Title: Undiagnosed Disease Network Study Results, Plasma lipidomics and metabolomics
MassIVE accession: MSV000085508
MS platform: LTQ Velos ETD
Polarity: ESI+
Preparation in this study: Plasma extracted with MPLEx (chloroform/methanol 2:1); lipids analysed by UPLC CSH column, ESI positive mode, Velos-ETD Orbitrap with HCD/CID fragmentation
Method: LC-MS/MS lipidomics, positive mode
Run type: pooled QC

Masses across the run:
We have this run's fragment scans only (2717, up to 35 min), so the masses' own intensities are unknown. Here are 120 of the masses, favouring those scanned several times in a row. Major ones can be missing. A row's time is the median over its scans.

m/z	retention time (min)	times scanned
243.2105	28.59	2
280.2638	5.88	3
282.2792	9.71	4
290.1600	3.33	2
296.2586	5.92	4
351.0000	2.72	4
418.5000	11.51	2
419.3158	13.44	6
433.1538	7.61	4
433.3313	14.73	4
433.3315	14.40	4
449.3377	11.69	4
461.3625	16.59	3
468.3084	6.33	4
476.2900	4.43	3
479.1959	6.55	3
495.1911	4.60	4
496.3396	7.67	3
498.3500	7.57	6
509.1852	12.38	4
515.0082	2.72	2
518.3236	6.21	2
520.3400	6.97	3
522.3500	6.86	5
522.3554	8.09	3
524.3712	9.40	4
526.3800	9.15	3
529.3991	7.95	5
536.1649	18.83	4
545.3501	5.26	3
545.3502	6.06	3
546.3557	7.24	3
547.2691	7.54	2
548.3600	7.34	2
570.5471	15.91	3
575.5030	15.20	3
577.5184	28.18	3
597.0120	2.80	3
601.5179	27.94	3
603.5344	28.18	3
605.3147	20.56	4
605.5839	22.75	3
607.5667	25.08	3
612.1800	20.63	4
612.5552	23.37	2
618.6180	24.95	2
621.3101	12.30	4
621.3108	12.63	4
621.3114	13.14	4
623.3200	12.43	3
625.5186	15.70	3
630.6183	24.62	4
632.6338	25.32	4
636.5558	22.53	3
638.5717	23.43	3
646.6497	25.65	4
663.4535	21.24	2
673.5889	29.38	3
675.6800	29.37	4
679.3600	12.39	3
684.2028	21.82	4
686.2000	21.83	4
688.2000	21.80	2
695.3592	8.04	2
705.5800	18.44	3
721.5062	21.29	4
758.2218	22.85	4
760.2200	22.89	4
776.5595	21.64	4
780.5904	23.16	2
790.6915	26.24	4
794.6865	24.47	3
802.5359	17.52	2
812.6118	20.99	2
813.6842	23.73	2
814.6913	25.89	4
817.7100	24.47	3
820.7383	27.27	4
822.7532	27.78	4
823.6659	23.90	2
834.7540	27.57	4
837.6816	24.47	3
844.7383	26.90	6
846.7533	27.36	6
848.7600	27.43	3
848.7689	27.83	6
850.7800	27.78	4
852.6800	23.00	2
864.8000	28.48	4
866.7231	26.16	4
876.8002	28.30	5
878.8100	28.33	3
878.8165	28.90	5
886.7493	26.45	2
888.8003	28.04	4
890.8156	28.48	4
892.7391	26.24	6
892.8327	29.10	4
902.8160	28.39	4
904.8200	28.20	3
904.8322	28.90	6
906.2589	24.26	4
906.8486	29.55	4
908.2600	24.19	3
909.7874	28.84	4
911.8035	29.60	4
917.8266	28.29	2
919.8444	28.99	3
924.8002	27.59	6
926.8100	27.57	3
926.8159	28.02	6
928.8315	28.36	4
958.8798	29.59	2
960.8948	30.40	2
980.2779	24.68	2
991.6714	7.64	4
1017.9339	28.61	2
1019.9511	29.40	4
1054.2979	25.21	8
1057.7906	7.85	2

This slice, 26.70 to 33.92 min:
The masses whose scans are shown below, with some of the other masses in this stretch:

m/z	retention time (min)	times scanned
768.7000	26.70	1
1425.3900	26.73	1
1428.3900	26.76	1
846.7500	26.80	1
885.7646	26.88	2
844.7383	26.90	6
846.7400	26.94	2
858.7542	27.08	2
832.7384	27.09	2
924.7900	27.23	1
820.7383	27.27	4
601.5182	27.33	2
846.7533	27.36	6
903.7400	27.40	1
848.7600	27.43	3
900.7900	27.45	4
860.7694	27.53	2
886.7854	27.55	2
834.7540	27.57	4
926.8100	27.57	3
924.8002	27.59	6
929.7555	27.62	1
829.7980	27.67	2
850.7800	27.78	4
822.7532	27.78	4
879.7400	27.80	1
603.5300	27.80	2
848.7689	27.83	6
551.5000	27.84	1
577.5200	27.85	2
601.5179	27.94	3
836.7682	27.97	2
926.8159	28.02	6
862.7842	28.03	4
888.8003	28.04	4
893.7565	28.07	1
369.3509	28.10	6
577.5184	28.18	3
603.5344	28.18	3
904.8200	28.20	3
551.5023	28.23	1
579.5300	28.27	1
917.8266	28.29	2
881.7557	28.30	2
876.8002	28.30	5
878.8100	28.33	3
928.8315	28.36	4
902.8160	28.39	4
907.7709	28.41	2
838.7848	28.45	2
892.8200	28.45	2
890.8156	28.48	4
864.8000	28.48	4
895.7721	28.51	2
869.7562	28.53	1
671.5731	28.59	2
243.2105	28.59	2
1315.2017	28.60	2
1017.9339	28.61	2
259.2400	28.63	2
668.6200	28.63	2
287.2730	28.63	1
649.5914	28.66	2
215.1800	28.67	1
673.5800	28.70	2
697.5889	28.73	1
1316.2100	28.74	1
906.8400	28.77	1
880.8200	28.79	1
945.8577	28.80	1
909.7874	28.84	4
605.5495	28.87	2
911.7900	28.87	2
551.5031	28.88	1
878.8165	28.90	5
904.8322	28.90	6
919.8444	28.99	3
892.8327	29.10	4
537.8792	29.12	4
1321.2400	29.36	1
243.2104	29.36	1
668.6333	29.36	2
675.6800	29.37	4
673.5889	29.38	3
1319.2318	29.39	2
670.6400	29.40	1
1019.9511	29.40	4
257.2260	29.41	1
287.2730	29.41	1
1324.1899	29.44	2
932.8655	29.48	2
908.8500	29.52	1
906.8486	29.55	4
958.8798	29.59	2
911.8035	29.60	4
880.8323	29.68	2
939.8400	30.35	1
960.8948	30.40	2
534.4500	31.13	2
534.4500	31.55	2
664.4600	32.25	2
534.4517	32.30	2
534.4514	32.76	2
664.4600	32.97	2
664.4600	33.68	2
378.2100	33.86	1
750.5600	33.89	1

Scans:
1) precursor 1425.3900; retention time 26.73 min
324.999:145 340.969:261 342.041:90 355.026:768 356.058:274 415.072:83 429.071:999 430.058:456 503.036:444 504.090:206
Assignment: Likely siloxane background ion. A better scan would help confirm this.

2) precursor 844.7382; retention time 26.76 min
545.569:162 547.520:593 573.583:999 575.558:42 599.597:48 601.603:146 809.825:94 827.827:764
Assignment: Best ion formula, uncertain: C53H98NO6+.

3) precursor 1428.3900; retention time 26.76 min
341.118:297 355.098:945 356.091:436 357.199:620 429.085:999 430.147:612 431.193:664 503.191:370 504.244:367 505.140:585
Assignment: Likely siloxane background ion. A better scan would help confirm this.

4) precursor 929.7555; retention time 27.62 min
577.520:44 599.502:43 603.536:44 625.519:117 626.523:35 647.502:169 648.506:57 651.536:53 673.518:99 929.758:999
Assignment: Best ion formula, uncertain: C59H102NaO6+.
Fragment ions:
577.520 = C37H69O4+
603.536 = C39H71O4+
651.536 = C43H71O4+
673.518 = C43H70NaO4+
929.758 = precursor

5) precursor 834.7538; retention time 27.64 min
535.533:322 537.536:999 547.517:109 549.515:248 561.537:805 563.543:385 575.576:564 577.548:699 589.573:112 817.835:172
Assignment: Best ion formula, uncertain: C52H100NO6+.

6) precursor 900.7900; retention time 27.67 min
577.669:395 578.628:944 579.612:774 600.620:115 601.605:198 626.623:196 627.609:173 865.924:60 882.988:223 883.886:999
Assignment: Best ion formula, uncertain: C57H104NO6+. The selected precursor is its M+2 isotope peak.

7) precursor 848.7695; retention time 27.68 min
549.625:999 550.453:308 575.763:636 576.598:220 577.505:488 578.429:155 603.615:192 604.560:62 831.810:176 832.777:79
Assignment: Best ion formula, uncertain: C53H102NO6+.

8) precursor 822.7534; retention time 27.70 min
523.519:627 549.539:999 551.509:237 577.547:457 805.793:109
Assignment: Best ion formula, uncertain: C51H100NO6+. A better scan would help confirm this.

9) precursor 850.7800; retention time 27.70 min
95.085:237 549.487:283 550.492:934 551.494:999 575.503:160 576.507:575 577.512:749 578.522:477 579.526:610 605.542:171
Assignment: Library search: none. No formula scored well. Low-mass fragments fit 95.085 C7H11+.

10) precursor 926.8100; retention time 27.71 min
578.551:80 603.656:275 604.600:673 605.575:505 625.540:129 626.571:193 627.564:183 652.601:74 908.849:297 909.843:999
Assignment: Best ion formula, uncertain: C59H106NO6+. The selected precursor is its M+2 isotope peak.

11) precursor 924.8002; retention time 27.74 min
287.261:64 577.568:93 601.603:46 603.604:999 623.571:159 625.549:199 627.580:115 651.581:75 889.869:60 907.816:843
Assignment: Best ion formula, uncertain: C59H106NO6+.

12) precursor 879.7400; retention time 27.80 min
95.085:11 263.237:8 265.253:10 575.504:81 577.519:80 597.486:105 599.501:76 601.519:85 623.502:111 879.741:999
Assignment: Likely formula C55H100O6 ([M+Na]+, ion C55H100NaO6+).
Fragment ions:
95.085 = C7H11+
263.237 = C18H31O+
265.253 = C18H33O+
575.504 = C37H67O4+
623.502 = C39H68NaO4+
879.741 = precursor

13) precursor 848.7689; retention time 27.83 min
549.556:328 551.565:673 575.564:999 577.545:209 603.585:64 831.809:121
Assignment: Composition C53H102NO6+; not identified further. Class: Glycerolipids. A better scan would help confirm this.

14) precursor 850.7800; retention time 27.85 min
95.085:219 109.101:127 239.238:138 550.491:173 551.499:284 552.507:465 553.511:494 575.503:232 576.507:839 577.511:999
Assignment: Best ion formula, uncertain: C53H102NO6+. The selected precursor is its M+2 isotope peak.

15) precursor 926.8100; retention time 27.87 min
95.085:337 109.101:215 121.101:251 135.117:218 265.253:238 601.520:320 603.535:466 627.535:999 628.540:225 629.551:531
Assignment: Best ion formula, uncertain: C59H106NO6+.

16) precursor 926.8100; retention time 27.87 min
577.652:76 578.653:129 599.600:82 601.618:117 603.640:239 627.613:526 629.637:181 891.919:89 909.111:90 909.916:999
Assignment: Composition C59H106NO6+; not identified further. The selected precursor is its M+2 isotope peak.

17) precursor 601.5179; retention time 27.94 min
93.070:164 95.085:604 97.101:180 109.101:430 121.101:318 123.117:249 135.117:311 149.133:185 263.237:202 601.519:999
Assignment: Best ion formula, uncertain: C39H69O4+.
Fragment ions:
93.070 = C7H9+
95.085 = C7H11+
97.101 = C7H13+
109.101 = C8H13+
121.101 = C9H13+
123.117 = C9H15+
135.117 = C10H15+
149.133 = C11H17+
263.237 = C18H31O+
601.519 = precursor

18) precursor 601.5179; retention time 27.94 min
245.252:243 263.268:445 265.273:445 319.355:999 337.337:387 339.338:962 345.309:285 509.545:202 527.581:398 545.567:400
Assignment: Best ion formula, uncertain: C39H69O4+. A better scan would help confirm this.

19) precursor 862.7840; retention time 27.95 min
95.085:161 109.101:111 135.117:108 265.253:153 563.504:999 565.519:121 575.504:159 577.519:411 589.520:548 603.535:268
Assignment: triacylglycerol; TG 51:2; C54H100O6; [M+NH4]+.
Fragment ions:
95.085 = C7H11+
109.101 = C8H13+
135.117 = C10H15+
265.253 = C18H33O+
563.504 = C36H67O4+
565.519 = C36H69O4+
575.504 = C37H67O4+
577.519 = C37H69O4+
589.520 = C38H69O4+
603.535 = C39H71O4+

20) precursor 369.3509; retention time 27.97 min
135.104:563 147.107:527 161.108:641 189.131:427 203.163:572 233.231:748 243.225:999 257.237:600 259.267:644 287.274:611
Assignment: Best ion formula, uncertain: C27H45+. A better scan would help confirm this. Some main peaks are unassigned, so the spectrum may be mixed.

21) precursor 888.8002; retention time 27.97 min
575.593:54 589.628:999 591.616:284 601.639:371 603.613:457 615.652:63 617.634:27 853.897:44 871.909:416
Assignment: Best ion formula, uncertain: C56H106NO6+. A better scan would help confirm this.

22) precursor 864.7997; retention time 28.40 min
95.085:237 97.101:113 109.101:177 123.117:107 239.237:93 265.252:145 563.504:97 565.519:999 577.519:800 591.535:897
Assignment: triacylglycerol; TG 51:1; C54H102O6; [M+NH4]+.
Fragment ions:
95.085 = C7H11+
97.101 = C7H13+
109.101 = C8H13+
123.117 = C9H15+
239.237 = C16H31O+
265.252 = C18H33O+
563.504 = C36H67O4+
565.519 = C36H69O4+
577.519 = C37H69O4+
591.535 = C38H71O4+

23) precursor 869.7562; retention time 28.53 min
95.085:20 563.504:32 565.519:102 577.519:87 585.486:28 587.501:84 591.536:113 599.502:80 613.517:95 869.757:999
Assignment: Appears at about the same time as scan 22, and the two masses fit one molecule, C54H102O6, as [M+NH4]+ there and [M+Na]+ here. The ion is then C54H102NaO6+.
Fragment ions:
95.085 = C7H11+
563.504 = C36H67O4+
565.519 = C36H69O4+
577.519 = C37H69O4+
585.486 = C36H66NaO4+
591.536 = C38H71O4+
599.502 = C37H68NaO4+
613.517 = C38H70NaO4+
869.757 = precursor

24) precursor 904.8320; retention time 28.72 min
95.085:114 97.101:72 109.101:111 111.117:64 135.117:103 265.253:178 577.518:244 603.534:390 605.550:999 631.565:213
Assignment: Level 3: TG 54:2 | C57H106O6 | [M+NH4]+.
Fragment ions:
95.085 = C7H11+
97.101 = C7H13+
109.101 = C8H13+
111.117 = C8H15+
135.117 = C10H15+
265.253 = C18H33O+
577.518 = C37H69O4+
603.534 = C39H71O4+
605.550 = C39H73O4+
631.565 = C41H75O4+

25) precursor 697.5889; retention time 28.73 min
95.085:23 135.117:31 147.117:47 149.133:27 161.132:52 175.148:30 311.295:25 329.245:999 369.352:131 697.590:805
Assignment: Likely formula C47H78O2 ([M+Na]+, ion C47H78NaO2+).
Fragment ions:
147.117 = C11H15+
161.132 = C12H17+
329.245 = C20H34NaO2+
369.352 = C27H45+
697.590 = precursor

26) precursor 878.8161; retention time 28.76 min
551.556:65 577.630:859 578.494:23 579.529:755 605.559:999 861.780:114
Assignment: Composition C55H108NO6+; not identified further.

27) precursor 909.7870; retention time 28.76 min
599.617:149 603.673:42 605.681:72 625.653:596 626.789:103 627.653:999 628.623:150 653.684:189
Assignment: Elutes with scan 24, and together they fit one molecule, C57H106O6, as [M+NH4]+ there and [M+Na]+ here. So this ion is probably C57H106NaO6+.

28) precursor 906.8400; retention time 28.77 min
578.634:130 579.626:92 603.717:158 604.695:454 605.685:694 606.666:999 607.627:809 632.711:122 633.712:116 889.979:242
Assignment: Best ion formula, uncertain: C57H110NO6+. The selected precursor is its M+2 isotope peak.

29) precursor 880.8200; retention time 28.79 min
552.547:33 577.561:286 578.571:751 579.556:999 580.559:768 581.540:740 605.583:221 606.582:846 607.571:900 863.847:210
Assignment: Best ion formula, uncertain: C55H108NO6+. The selected precursor is its M+2 isotope peak.

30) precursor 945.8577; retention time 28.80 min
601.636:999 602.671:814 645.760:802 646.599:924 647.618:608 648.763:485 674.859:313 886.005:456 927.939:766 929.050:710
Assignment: Best ion formula, uncertain: C59H113N2O6+. Another ion of the same compound would help confirm this.

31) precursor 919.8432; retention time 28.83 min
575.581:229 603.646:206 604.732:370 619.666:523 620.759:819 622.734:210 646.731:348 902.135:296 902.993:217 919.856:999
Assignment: Best ion formula, uncertain: C57H111N2O6+. Another ion of the same compound would help confirm this.

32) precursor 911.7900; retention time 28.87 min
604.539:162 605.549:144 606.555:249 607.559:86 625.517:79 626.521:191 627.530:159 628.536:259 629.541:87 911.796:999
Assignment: Best ion formula, uncertain: C57H106NaO6+. The selected precursor is its M+2 isotope peak.

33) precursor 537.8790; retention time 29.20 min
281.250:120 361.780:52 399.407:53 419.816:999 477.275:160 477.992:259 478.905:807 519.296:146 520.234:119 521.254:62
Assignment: Likely inorganic or metal-containing ion. A better scan would help confirm this.

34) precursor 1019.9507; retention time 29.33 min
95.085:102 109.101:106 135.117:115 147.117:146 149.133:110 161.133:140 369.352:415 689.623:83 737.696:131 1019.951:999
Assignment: Likely formula C72H122O2 ([M+H]+, ion C72H123O2+). A better scan would help confirm this.
Candidates for C72H122O2 [M+H]+, with the chance of each:
CC(C)CCCC(C)C1CCC2C3CC=C4CC(CCCCCCCCC=CCCCCCCCC(=O)OC5CCC6(C)C(=CCC7C6CCC6(C)C(C(C)CCCC(C)C)CCC76)C5)CCC4(C)C3CCC12C: 0.25
not listed: 0.75
Fragment ions:
95.085 = C7H11+
109.101 = C8H13+
135.117 = C10H15+
147.117 = C11H15+
149.133 = C11H17+
161.133 = C12H17+
369.352 = C27H45+
689.623 = C48H81O2+
737.696 = C54H89+
1019.951 = precursor

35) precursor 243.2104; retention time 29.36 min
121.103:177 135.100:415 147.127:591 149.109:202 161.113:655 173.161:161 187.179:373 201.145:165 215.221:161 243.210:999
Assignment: Composition C18H27+; not identified further. A better scan would help confirm this. Some main peaks are unassigned, so the spectrum may be mixed.

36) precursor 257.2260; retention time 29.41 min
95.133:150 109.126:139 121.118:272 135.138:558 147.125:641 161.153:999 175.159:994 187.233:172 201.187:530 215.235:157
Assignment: Composition C19H29+; not identified further. A better scan would help confirm this. Some main peaks are unassigned, so the spectrum may be mixed.

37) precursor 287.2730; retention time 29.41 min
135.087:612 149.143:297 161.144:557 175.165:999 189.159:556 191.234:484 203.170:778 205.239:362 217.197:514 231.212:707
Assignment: Composition C21H35+; not identified further. A better scan would help confirm this. Some main peaks are unassigned, so the spectrum may be mixed.

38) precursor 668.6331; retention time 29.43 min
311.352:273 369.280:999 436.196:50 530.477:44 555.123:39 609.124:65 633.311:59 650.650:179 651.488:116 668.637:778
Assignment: Best ion formula, uncertain: C45H82NO2+. A better scan would help confirm this. Some main peaks are unassigned, so the spectrum may be mixed.

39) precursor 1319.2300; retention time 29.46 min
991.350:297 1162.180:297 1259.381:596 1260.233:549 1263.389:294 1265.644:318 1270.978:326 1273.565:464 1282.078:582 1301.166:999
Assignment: Best ion formula, uncertain: C90H160NO4+. Another ion of the same compound would help confirm this.

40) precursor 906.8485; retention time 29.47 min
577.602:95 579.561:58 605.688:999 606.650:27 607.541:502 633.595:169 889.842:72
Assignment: Best ion formula, uncertain: C57H112NO6+.

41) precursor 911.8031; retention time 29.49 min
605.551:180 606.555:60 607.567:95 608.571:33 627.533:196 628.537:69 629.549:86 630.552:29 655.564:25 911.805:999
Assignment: Likely formula C57H108O6 ([M+Na]+, ion C57H108NaO6+). Class: Glycerolipids.
Fragment ions:
605.551 = C39H73O4+
607.567 = C39H75O4+
627.533 = C39H72NaO4+
655.564 = C41H76NaO4+
911.805 = precursor

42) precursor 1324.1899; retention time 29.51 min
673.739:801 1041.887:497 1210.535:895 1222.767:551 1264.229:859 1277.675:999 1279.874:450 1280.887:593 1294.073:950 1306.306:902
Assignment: Composition C90H156NaO4+; not identified further. Another ion of the same compound would help confirm this.

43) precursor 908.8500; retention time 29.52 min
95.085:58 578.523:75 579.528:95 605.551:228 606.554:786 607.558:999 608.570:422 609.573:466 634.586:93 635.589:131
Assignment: Best ion formula, uncertain: C57H112NO6+. The selected precursor is its M+2 isotope peak.

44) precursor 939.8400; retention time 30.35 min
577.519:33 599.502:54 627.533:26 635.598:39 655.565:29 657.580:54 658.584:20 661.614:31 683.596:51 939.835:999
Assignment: Likely formula C59H112O6 ([M+Na]+, ion C59H112NaO6+).
Fragment ions:
577.519 = C37H69O4+
599.502 = C37H68NaO4+
627.533 = C39H72NaO4+
635.598 = C41H79O4+
655.565 = C41H76NaO4+
661.614 = C43H81O4+
683.596 = C43H80NaO4+
939.835 = precursor

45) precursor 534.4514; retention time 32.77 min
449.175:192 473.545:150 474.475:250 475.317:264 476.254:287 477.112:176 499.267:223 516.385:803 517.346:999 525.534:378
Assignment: Best ion formula, uncertain: C33H60NO4+.

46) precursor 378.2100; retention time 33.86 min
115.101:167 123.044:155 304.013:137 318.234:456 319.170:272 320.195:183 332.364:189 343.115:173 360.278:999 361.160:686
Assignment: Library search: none. No formula scored well. Low-mass fragments fit 123.044 C7H7O2+.

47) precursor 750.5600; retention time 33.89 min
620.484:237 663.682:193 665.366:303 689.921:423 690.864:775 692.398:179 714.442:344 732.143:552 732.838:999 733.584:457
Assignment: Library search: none. No formula scored well.

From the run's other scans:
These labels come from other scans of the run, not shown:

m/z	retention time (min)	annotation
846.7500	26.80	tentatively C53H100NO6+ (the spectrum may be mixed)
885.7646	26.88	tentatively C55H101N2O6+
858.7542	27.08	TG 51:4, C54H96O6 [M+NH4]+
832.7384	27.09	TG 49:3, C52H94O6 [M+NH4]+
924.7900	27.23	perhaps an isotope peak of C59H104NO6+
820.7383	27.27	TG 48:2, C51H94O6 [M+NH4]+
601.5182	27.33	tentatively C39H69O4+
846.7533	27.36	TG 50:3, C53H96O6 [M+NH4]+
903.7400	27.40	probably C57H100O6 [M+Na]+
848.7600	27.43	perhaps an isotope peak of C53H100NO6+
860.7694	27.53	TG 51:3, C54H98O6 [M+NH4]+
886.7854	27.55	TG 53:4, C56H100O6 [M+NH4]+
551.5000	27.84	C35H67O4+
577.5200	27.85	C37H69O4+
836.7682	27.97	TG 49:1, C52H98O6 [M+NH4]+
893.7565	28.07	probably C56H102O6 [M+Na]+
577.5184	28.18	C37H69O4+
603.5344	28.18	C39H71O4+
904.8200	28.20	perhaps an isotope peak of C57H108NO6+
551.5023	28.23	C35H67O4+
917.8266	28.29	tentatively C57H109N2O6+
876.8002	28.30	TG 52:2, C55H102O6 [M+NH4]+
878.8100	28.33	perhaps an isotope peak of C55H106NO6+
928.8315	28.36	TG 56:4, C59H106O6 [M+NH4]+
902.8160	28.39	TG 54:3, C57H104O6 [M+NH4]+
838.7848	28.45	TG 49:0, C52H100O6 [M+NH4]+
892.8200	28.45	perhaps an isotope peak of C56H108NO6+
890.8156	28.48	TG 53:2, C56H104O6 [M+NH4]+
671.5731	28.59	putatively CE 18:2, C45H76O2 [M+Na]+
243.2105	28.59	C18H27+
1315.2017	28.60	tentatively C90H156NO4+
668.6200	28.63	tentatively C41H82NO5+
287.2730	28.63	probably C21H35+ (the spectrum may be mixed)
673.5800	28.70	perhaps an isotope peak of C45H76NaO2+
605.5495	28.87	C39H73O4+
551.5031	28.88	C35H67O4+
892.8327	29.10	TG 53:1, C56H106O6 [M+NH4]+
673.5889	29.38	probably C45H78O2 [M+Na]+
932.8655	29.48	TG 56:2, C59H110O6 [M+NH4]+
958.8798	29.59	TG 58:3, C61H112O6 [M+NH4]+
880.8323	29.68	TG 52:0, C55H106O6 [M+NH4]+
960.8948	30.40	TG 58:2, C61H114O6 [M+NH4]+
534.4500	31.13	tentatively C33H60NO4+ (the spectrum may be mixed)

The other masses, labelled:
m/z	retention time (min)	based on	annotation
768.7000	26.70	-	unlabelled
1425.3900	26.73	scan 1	probably a siloxane background ion
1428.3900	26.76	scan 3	probably a siloxane background ion
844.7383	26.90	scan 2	tentatively C53H98NO6+
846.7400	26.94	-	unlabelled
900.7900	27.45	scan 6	perhaps an isotope peak of C57H104NO6+
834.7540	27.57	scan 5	tentatively C52H100NO6+
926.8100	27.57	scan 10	perhaps an isotope peak of C59H106NO6+
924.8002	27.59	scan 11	tentatively C59H106NO6+
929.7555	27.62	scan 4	tentatively C59H102NaO6+
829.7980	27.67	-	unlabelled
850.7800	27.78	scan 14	perhaps an isotope peak of C53H102NO6+
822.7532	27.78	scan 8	tentatively C51H100NO6+
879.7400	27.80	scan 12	probably C55H100O6 [M+Na]+
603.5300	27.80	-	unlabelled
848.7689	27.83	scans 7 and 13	tentatively C53H102NO6+
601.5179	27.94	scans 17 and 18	tentatively C39H69O4+
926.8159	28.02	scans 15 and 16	perhaps an isotope peak of C59H106NO6+
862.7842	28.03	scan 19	TG 51:2, C54H100O6 [M+NH4]+
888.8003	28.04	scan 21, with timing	probably [M+NH4]+ of the molecule that gives 893.7565 (C56H102O6)
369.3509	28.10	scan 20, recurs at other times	tentatively C27H45+ (the spectrum may be mixed) (perhaps background, or a peak's tail)
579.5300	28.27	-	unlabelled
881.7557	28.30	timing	probably [M+Na]+ of the molecule that gives 876.8002 (TG 52:2)
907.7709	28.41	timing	probably [M+Na]+ of the molecule that gives 902.8160 (TG 54:3)
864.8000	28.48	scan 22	TG 51:1, C54H102O6 [M+NH4]+
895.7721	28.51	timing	probably [M+Na]+ of the molecule that gives 890.8156 (TG 53:2)
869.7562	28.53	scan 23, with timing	probably [M+Na]+ of the molecule that gives 864.8000 (TG 51:1)
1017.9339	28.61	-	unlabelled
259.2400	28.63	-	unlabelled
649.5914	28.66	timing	probably [M+H]+ of the molecule that gives 671.5731 (putatively CE 18:2)
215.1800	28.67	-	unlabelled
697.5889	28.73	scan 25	probably C47H78O2 [M+Na]+
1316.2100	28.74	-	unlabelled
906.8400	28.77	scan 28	perhaps an isotope peak of C57H110NO6+
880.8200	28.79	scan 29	perhaps an isotope peak of C55H108NO6+
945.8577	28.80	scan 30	tentatively C59H113N2O6+
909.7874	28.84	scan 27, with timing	probably [M+Na]+ of the molecule that gives 904.8322 (TG 54:2)
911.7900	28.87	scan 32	perhaps an isotope peak of C57H106NaO6+
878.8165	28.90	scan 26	probably C55H108NO6+
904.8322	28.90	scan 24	TG 54:2, C57H106O6 [M+NH4]+
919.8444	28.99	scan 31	tentatively C57H111N2O6+
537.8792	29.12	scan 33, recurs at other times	probably an inorganic or metal-containing ion (perhaps background, or a peak's tail)
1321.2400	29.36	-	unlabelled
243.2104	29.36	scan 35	probably C18H27+ (the spectrum may be mixed)
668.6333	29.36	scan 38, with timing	probably [M+NH4]+ of the molecule that gives 673.5889 (C45H78O2)
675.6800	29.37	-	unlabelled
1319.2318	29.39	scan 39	tentatively C90H160NO4+
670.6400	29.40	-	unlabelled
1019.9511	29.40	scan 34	probably C72H122O2 [M+H]+
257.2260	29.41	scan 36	probably C19H29+ (the spectrum may be mixed)
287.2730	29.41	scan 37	probably C21H35+ (the spectrum may be mixed)
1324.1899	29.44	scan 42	probably C90H156NaO4+
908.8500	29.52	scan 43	perhaps an isotope peak of C57H112NO6+
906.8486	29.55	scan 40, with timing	probably [M+NH4]+ of the molecule that gives 911.8035 (C57H108O6)
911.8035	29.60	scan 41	probably C57H108O6 [M+Na]+
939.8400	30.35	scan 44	probably C59H112O6 [M+Na]+
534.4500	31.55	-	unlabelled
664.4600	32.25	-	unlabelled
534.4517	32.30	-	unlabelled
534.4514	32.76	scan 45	tentatively C33H60NO4+
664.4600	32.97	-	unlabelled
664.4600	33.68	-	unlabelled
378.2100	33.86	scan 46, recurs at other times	unlabelled (perhaps background, or a peak's tail)
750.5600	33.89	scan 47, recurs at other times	unlabelled (perhaps background, or a peak's tail)

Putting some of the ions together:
- At 28.07 min, 2 masses probably come from one molecule, C56H102O6: 893.7565 [M+Na]+ and 888.8003 [M+NH4]+.
- At 28.30 min, 2 masses probably come from one molecule, TG 52:2 (C55H102O6): 876.8002 [M+NH4]+ and 881.7557 [M+Na]+.
- At 28.39 min, 2 masses probably come from one molecule, TG 54:3 (C57H104O6): 902.8160 [M+NH4]+ and 907.7709 [M+Na]+.
- At 28.48 min, 2 masses probably come from one molecule, TG 53:2 (C56H104O6): 890.8156 [M+NH4]+ and 895.7721 [M+Na]+.
- At 28.48 min, 2 masses probably come from one molecule, TG 51:1 (C54H102O6): 864.8000 [M+NH4]+ and 869.7562 [M+Na]+.
- At 28.59 min, 2 masses probably come from one molecule, putatively CE 18:2 (C45H76O2): 671.5731 [M+Na]+ and 649.5914 [M+H]+.
- At 28.90 min, 2 masses probably come from one molecule, TG 54:2 (C57H106O6): 904.8322 [M+NH4]+ and 909.7874 [M+Na]+.
- At 29.38 min, 2 masses probably come from one molecule, C45H78O2: 673.5889 [M+Na]+ and 668.6333 [M+NH4]+.
- At 29.60 min, 2 masses probably come from one molecule, C57H108O6: 911.8035 [M+Na]+ and 906.8486 [M+NH4]+.